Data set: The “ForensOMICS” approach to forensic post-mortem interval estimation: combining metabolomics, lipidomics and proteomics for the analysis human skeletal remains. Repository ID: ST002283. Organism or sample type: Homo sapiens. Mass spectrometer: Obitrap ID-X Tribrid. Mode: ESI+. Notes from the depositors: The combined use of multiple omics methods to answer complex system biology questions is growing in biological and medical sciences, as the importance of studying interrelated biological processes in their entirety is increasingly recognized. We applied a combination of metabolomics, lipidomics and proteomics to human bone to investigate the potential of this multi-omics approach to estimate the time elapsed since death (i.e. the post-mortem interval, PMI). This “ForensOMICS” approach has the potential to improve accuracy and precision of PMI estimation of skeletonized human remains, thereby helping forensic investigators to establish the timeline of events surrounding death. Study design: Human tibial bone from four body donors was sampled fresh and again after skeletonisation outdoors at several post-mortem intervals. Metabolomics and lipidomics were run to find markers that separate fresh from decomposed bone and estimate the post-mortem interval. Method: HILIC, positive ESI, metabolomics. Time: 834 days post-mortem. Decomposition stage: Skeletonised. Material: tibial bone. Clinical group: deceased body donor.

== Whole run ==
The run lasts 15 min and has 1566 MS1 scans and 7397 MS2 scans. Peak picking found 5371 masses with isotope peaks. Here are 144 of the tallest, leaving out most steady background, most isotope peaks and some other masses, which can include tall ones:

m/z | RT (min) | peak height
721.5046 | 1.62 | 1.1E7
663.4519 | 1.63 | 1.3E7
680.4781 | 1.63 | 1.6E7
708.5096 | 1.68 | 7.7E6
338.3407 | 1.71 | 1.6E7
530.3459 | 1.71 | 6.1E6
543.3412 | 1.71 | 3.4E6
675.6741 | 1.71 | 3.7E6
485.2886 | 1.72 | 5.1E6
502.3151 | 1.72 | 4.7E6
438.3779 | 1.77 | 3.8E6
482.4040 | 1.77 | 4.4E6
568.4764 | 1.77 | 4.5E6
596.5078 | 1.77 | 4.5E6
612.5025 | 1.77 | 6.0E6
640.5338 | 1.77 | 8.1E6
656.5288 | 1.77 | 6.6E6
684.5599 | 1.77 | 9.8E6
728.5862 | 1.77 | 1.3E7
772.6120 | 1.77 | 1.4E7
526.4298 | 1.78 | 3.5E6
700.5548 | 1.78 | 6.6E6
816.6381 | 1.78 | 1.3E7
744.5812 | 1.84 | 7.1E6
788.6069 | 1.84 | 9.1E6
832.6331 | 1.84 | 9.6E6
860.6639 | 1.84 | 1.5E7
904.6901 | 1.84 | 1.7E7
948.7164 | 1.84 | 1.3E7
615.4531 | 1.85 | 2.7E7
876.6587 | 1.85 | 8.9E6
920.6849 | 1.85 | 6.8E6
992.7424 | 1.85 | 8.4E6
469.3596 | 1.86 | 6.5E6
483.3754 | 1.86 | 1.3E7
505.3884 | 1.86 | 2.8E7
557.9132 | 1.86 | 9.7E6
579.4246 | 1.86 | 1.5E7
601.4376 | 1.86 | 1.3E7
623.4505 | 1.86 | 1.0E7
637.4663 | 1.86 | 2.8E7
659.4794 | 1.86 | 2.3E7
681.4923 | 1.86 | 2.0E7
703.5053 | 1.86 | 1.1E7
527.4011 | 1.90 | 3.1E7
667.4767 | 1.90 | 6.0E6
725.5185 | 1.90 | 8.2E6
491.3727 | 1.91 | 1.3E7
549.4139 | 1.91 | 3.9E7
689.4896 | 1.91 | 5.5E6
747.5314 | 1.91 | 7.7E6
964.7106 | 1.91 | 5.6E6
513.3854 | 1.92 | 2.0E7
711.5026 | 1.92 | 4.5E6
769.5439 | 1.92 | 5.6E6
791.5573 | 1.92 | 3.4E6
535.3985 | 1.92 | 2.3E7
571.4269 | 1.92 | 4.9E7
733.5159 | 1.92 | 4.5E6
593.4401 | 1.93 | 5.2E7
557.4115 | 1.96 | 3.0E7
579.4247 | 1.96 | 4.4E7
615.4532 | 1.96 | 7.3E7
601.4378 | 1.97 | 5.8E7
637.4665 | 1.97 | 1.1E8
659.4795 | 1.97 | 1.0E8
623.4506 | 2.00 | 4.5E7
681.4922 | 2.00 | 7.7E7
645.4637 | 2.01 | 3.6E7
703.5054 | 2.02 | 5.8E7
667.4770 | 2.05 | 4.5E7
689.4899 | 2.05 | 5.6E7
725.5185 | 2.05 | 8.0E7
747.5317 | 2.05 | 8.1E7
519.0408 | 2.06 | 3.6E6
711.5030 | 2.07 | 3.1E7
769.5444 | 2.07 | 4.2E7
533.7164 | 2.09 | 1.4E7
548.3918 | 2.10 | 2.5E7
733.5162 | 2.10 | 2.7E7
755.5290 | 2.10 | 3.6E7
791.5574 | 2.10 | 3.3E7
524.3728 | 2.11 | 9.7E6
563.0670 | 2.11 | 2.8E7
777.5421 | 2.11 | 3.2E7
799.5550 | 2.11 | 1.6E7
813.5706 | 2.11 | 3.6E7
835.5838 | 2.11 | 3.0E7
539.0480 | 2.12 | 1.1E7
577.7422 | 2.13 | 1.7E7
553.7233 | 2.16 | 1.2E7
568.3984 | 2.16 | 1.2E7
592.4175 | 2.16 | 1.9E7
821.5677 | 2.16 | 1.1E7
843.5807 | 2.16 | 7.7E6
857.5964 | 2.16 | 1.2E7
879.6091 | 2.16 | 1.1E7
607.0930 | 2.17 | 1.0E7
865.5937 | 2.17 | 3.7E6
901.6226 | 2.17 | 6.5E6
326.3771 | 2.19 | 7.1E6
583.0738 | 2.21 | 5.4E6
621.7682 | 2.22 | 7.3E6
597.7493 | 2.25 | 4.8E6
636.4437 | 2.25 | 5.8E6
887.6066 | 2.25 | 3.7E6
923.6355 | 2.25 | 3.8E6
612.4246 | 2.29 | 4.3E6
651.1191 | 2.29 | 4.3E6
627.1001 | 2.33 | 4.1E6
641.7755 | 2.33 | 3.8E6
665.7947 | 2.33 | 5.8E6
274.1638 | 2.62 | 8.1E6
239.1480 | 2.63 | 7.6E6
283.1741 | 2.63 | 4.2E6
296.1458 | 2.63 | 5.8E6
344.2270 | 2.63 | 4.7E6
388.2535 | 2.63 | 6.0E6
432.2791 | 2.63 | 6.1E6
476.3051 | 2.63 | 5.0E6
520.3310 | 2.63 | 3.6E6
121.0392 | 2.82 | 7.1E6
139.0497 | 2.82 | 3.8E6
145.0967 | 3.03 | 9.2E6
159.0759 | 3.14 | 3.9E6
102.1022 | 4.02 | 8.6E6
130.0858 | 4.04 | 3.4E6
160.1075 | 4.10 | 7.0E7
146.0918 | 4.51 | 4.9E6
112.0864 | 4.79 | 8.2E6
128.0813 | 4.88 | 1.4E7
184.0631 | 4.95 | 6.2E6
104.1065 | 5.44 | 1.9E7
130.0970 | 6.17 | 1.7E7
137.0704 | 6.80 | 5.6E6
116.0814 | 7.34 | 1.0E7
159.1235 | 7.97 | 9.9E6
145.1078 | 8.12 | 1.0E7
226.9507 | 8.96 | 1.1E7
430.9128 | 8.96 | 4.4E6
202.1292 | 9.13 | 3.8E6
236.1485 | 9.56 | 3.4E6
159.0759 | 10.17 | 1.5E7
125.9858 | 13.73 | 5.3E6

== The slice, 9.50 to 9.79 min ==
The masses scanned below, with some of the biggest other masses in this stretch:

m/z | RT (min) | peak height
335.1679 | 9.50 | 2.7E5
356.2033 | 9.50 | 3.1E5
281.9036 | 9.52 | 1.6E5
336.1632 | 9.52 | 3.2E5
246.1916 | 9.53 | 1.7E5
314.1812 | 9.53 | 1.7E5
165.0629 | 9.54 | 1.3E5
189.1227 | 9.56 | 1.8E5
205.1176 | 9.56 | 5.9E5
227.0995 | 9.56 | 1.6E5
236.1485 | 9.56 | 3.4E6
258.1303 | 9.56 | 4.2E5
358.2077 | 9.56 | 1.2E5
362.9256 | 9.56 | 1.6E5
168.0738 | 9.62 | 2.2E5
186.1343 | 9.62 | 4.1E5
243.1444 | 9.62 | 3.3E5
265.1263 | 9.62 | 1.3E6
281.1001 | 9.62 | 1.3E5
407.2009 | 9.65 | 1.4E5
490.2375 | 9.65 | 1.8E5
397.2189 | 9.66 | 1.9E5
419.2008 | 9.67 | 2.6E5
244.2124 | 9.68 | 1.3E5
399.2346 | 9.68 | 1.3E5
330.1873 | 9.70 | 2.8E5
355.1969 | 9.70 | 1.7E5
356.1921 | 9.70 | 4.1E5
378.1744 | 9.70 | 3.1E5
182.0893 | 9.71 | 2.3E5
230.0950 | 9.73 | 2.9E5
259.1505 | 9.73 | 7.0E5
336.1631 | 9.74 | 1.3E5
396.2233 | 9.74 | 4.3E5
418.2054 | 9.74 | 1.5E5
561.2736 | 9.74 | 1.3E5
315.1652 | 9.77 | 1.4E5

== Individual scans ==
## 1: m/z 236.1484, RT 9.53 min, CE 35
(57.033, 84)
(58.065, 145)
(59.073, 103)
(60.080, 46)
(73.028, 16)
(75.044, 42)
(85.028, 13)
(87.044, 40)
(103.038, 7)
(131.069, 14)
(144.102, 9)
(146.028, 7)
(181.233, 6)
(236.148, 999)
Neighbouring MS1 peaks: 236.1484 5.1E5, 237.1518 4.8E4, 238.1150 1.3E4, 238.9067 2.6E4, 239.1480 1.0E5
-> The ion is C10H22NO5+. (p = 0.99).
Peaks: 57.033 C3H5O+ | 58.065 C3H8N+ | 60.080 C3H10N+ | 73.028 C3H5O2+ | 75.044 C3H7O2+ | 85.028 C4H5O2+ | 87.044 C4H7O2+ | 103.038 C4H7O3+ | 131.069 C6H11O3+ | 144.102 C7H14NO2+ | 236.148 C10H22NO5+ (precursor)

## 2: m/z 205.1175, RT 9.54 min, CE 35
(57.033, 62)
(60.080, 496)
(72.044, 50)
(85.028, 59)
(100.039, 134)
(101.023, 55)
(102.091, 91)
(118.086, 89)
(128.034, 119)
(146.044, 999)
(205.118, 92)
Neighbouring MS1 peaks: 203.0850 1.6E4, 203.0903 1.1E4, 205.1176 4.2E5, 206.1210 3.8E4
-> The ion is C8H17N2O4+. (p = 0.98).
Peaks: 57.033 C3H5O+ | 60.080 C3H10N+ | 72.044 C3H6NO+ | 85.028 C4H5O2+ | 100.039 C4H6NO2+ | 101.023 C4H5O3+ | 102.091 C5H12NO+ | 118.086 C5H12NO2+ | 128.034 C5H6NO3+ | 146.044 C5H8NO4+ | 205.118 C8H17N2O4+ (precursor)

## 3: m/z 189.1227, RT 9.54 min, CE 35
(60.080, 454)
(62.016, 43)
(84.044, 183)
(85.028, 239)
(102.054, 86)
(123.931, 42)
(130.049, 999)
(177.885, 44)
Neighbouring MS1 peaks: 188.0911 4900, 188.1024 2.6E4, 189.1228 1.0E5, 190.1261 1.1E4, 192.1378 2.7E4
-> The ion is C8H17N2O3+. (p = 1.00).
Peaks: 60.080 C3H10N+ | 84.044 C4H6NO+ | 85.028 C4H5O2+ | 102.054 C4H8NO2+ | 130.049 C5H8NO3+

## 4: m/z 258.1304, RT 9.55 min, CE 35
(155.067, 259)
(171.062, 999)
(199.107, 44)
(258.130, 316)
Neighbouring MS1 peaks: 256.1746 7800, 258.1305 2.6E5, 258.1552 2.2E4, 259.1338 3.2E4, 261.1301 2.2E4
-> The ion is C10H21NNaO5+. (p = 0.94).
Peaks: 155.067 C6H12NaO3+ | 171.062 C6H12NaO4+ | 258.130 C10H21NNaO5+ (precursor)

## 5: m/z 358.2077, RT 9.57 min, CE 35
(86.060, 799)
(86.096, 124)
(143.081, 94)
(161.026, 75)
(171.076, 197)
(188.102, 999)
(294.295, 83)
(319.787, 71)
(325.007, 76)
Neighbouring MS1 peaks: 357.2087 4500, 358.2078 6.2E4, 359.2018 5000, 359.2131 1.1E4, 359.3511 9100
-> Likely formula C15H27N5O5 ([M+H]+, ion C15H28N5O5+). (p = 0.99). Class: Carboxylic acids and derivatives.
Peaks: 86.060 C4H8NO+ | 86.096 C5H12N+ | 143.081 C6H11N2O2+ | 171.076 C7H11N2O3+ | 188.102 C7H14N3O3+
Ranked candidates for C15H27N5O5 [M+H]+: CC(C)CC(NC(=O)CN)C(=O)N1CC(O)CC1C(=O)NCC(N)=O (in silico), p=0.13 | something else, p=0.87

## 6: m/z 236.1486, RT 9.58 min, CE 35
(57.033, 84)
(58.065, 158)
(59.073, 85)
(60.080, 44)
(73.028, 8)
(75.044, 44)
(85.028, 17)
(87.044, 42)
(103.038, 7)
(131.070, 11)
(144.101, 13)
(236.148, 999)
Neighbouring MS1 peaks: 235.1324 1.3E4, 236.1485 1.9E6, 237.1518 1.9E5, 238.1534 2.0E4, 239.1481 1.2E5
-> The ion is C10H22NO5+. (p = 0.99).
Peaks: 57.033 C3H5O+ | 58.065 C3H8N+ | 60.080 C3H10N+ | 73.028 C3H5O2+ | 75.044 C3H7O2+ | 85.028 C4H5O2+ | 87.044 C4H7O2+ | 103.038 C4H7O3+ | 131.070 C6H11O3+ | 144.101 C7H14NO2+ | 236.148 C10H22NO5+ (precursor)

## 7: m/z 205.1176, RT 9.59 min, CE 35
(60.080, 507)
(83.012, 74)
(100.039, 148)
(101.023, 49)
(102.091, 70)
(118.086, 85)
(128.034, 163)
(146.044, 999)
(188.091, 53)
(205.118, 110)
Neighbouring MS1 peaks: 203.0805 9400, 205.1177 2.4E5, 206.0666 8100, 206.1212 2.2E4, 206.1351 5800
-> The ion is C8H17N2O4+. (p = 0.98).
Peaks: 60.080 C3H10N+ | 83.012 C4H3O2+ | 100.039 C4H6NO2+ | 101.023 C4H5O3+ | 102.091 C5H12NO+ | 118.086 C5H12NO2+ | 128.034 C5H6NO3+ | 146.044 C5H8NO4+ | 188.091 C8H14NO4+ | 205.118 C8H17N2O4+ (precursor)

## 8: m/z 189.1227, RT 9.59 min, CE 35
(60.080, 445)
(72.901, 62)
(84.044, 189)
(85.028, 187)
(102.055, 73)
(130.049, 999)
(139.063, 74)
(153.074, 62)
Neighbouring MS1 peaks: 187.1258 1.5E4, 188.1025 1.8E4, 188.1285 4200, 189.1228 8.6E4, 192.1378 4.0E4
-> The ion is C8H17N2O3+. (p = 1.00).
Peaks: 60.080 C3H10N+ | 84.044 C4H6NO+ | 85.028 C4H5O2+ | 102.055 C4H8NO2+ | 130.049 C5H8NO3+

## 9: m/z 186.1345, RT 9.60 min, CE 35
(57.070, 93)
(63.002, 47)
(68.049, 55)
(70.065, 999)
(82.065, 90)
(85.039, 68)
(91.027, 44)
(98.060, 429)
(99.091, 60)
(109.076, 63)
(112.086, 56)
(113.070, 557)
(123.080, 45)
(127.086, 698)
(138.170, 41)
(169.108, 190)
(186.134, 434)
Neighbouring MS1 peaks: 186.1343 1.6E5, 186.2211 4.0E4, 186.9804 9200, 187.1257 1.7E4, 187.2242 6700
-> Likely formula C7H15N5O ([M+H]+, ion C7H16N5O+). (p = 0.77).
Peaks: 57.070 C4H9+ | 68.049 C4H6N+ | 70.065 C4H8N+ | 82.065 C5H8N+ | 85.039 C3H5N2O+ | 98.060 C5H8NO+ | 99.091 C5H11N2+ | 109.076 C6H9N2+ | 112.086 C5H10N3+ | 113.070 C5H9N2O+ | 127.086 C6H11N2O+ | 169.108 C7H13N4O+ | 186.134 C7H16N5O+ (precursor)
Ranked candidates for C7H15N5O [M+H]+: NC(N)=NCCCC1NCNC1=O (in silico), p=0.07 | C=NC(=O)C(N)CCCN=C(N)N (in silico), p=0.06 | something else, p=0.87

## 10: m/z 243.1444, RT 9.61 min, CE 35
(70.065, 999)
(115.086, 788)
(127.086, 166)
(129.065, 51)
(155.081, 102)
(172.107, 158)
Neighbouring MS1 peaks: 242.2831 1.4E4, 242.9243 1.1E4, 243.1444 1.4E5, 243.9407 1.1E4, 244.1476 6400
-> Likely formula C10H18N4O3 ([M+H]+, ion C10H19N4O3+). (p = 1.00).
Peaks: 70.065 C4H8N+ | 115.086 C5H11N2O+ | 127.086 C6H11N2O+ | 129.065 C5H9N2O2+ | 155.081 C7H11N2O2+ | 172.107 C7H14N3O2+
Ranked candidates for C10H18N4O3 [M+H]+: CC(N)C(=O)NCC(=O)N1CCCC1C(N)=O (in silico), p=0.21 | something else, p=0.79

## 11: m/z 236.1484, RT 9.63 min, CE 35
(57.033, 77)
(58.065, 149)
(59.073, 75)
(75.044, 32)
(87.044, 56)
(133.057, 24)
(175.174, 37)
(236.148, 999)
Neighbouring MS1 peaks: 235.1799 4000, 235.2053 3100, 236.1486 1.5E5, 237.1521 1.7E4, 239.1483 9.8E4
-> Best ion formula, uncertain: C10H22NO5+. (p = 0.83).
Peaks: 57.033 C3H5O+ | 58.065 C3H8N+ | 75.044 C3H7O2+ | 87.044 C4H7O2+ | 236.148 C10H22NO5+ (precursor)

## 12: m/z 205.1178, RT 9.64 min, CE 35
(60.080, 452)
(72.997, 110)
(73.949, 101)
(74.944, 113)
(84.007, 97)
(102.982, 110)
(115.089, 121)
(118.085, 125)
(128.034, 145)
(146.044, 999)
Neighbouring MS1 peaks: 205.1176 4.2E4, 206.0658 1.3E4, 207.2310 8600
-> The ion is C8H17N2O4+. (p = 1.00).
Peaks: 60.080 C3H10N+ | 84.007 C3H2NO2+ | 118.085 C5H12NO2+ | 128.034 C5H6NO3+ | 146.044 C5H8NO4+

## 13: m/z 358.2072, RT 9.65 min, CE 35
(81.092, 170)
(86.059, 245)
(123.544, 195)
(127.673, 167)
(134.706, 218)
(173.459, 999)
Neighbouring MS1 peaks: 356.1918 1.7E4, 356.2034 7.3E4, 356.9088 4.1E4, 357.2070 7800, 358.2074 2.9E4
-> The ion is C15H28N5O5+. This scan alone may not settle the call. Some main peaks are unassigned, so the spectrum may be mixed.

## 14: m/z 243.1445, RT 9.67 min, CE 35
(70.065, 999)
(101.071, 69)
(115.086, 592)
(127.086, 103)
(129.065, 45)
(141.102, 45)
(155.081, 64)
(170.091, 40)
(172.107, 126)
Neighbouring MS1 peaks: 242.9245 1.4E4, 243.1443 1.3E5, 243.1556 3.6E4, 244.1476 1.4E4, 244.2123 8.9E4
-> Likely formula C10H18N4O3 ([M+H]+, ion C10H19N4O3+). (p = 0.99).
Peaks: 70.065 C4H8N+ | 101.071 C4H9N2O+ | 115.086 C5H11N2O+ | 127.086 C6H11N2O+ | 129.065 C5H9N2O2+ | 141.102 C7H13N2O+ | 155.081 C7H11N2O2+ | 170.091 C7H12N3O2+ | 172.107 C7H14N3O2+
Ranked candidates for C10H18N4O3 [M+H]+: CC(N)C(=O)NCC(=O)N1CCCC1C(N)=O (in silico), p=0.21 | something else, p=0.79

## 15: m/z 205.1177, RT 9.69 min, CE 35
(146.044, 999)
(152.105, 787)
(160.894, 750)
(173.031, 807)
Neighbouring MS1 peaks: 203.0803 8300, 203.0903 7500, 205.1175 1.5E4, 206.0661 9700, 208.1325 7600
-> Likely formula C8H16N2O4 ([M+H]+, ion C8H17N2O4+).

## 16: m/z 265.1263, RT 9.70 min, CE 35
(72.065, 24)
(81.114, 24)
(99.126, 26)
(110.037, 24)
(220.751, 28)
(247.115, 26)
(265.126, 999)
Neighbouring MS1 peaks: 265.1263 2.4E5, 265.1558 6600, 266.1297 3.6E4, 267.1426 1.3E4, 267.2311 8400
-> Appears at about the same time as scan 10, and together they fit one molecule, C10H18N4O3, as [M+H]+ there and [M+Na]+ here. So this ion is probably C10H18N4NaO3+.

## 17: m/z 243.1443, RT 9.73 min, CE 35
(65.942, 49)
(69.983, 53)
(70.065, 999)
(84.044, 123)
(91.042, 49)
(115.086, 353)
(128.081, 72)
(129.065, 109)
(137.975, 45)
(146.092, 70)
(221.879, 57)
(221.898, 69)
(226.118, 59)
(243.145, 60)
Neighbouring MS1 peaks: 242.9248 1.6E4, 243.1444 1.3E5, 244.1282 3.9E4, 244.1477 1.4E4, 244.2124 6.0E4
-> The ion is C10H19N4O3+. (p = 1.00). Class: Carboxylic acids and derivatives.
Peaks: 70.065 C4H8N+ | 84.044 C4H6NO+ | 115.086 C5H11N2O+ | 128.081 C5H10N3O+ | 129.065 C5H9N2O2+ | 146.092 C5H12N3O2+ | 226.118 C10H16N3O3+ | 243.145 C10H19N4O3+ (precursor)

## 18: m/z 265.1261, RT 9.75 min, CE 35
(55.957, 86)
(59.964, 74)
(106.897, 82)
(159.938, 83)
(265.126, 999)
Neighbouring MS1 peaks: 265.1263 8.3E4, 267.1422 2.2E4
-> Appears at about the same time as scan 10, and the two masses fit one molecule, C10H18N4O3, as [M+H]+ there and [M+Na]+ here. That would make the ion C10H18N4NaO3+.

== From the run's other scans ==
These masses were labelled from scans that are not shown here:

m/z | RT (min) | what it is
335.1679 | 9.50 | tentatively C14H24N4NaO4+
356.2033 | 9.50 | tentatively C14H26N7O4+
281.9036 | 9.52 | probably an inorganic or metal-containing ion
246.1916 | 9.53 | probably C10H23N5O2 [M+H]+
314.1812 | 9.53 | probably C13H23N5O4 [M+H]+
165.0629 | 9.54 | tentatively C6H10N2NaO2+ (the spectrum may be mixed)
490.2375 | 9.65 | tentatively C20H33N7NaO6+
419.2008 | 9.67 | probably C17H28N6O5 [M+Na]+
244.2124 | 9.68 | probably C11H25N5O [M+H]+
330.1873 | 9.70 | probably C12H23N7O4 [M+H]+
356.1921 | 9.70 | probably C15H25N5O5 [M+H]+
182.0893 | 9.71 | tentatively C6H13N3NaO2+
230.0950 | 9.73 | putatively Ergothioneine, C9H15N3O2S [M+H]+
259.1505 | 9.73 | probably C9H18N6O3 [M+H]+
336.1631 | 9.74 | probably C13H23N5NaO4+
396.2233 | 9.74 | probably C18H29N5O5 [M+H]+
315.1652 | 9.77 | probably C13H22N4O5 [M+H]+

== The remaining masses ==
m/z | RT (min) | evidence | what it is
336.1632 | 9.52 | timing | probably [M+Na]+ of the molecule that gives 314.1812 (C13H23N5O4)
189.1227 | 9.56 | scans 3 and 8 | C8H17N2O3+
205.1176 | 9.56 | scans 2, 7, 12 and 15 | probably C8H16N2O4 [M+H]+
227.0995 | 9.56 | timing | probably [M+Na]+ of the molecule that gives 205.1176 (C8H16N2O4)
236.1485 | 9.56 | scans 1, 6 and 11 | C10H22NO5+
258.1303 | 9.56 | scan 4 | C10H21NNaO5+
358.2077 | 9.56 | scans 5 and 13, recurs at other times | probably C15H27N5O5 [M+H]+ (perhaps background, or a peak's tail)
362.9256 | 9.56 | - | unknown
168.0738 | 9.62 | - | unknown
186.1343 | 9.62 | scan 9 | probably C7H15N5O [M+H]+
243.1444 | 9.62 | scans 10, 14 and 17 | probably C10H18N4O3 [M+H]+
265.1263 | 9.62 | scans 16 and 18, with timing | probably [M+Na]+ of the molecule that gives 243.1444 (C10H18N4O3)
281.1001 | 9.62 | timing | probably [M+K]+ of the molecule that gives 243.1444 (C10H18N4O3)
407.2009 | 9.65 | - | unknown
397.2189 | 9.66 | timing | probably [M+H]+ of the molecule that gives 419.2008 (C17H28N6O5)
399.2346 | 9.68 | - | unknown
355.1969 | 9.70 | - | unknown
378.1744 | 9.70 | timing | probably [M+Na]+ of the molecule that gives 356.1921 (C15H25N5O5)
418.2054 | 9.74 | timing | probably [M+Na]+ of the molecule that gives 396.2233 (C18H29N5O5)
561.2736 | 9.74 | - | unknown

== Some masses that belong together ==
- At 9.53 min, 2 masses probably come from one molecule, C13H23N5O4: 314.1812 [M+H]+ and 336.1632 [M+Na]+.
- At 9.56 min, 2 masses probably come from one molecule, C8H16N2O4: 205.1176 [M+H]+ and 227.0995 [M+Na]+.
- At 9.62 min, 3 masses probably come from one molecule, C10H18N4O3: 243.1444 [M+H]+, 265.1263 [M+Na]+ and 281.1001 [M+K]+.
- At 9.67 min, 2 masses probably come from one molecule, C17H28N6O5: 419.2008 [M+Na]+ and 397.2189 [M+H]+.
- At 9.70 min, 2 masses probably come from one molecule, C15H25N5O5: 356.1921 [M+H]+ and 378.1744 [M+Na]+.
- At 9.74 min, 2 masses probably come from one molecule, C18H29N5O5: 396.2233 [M+H]+ and 418.2054 [M+Na]+.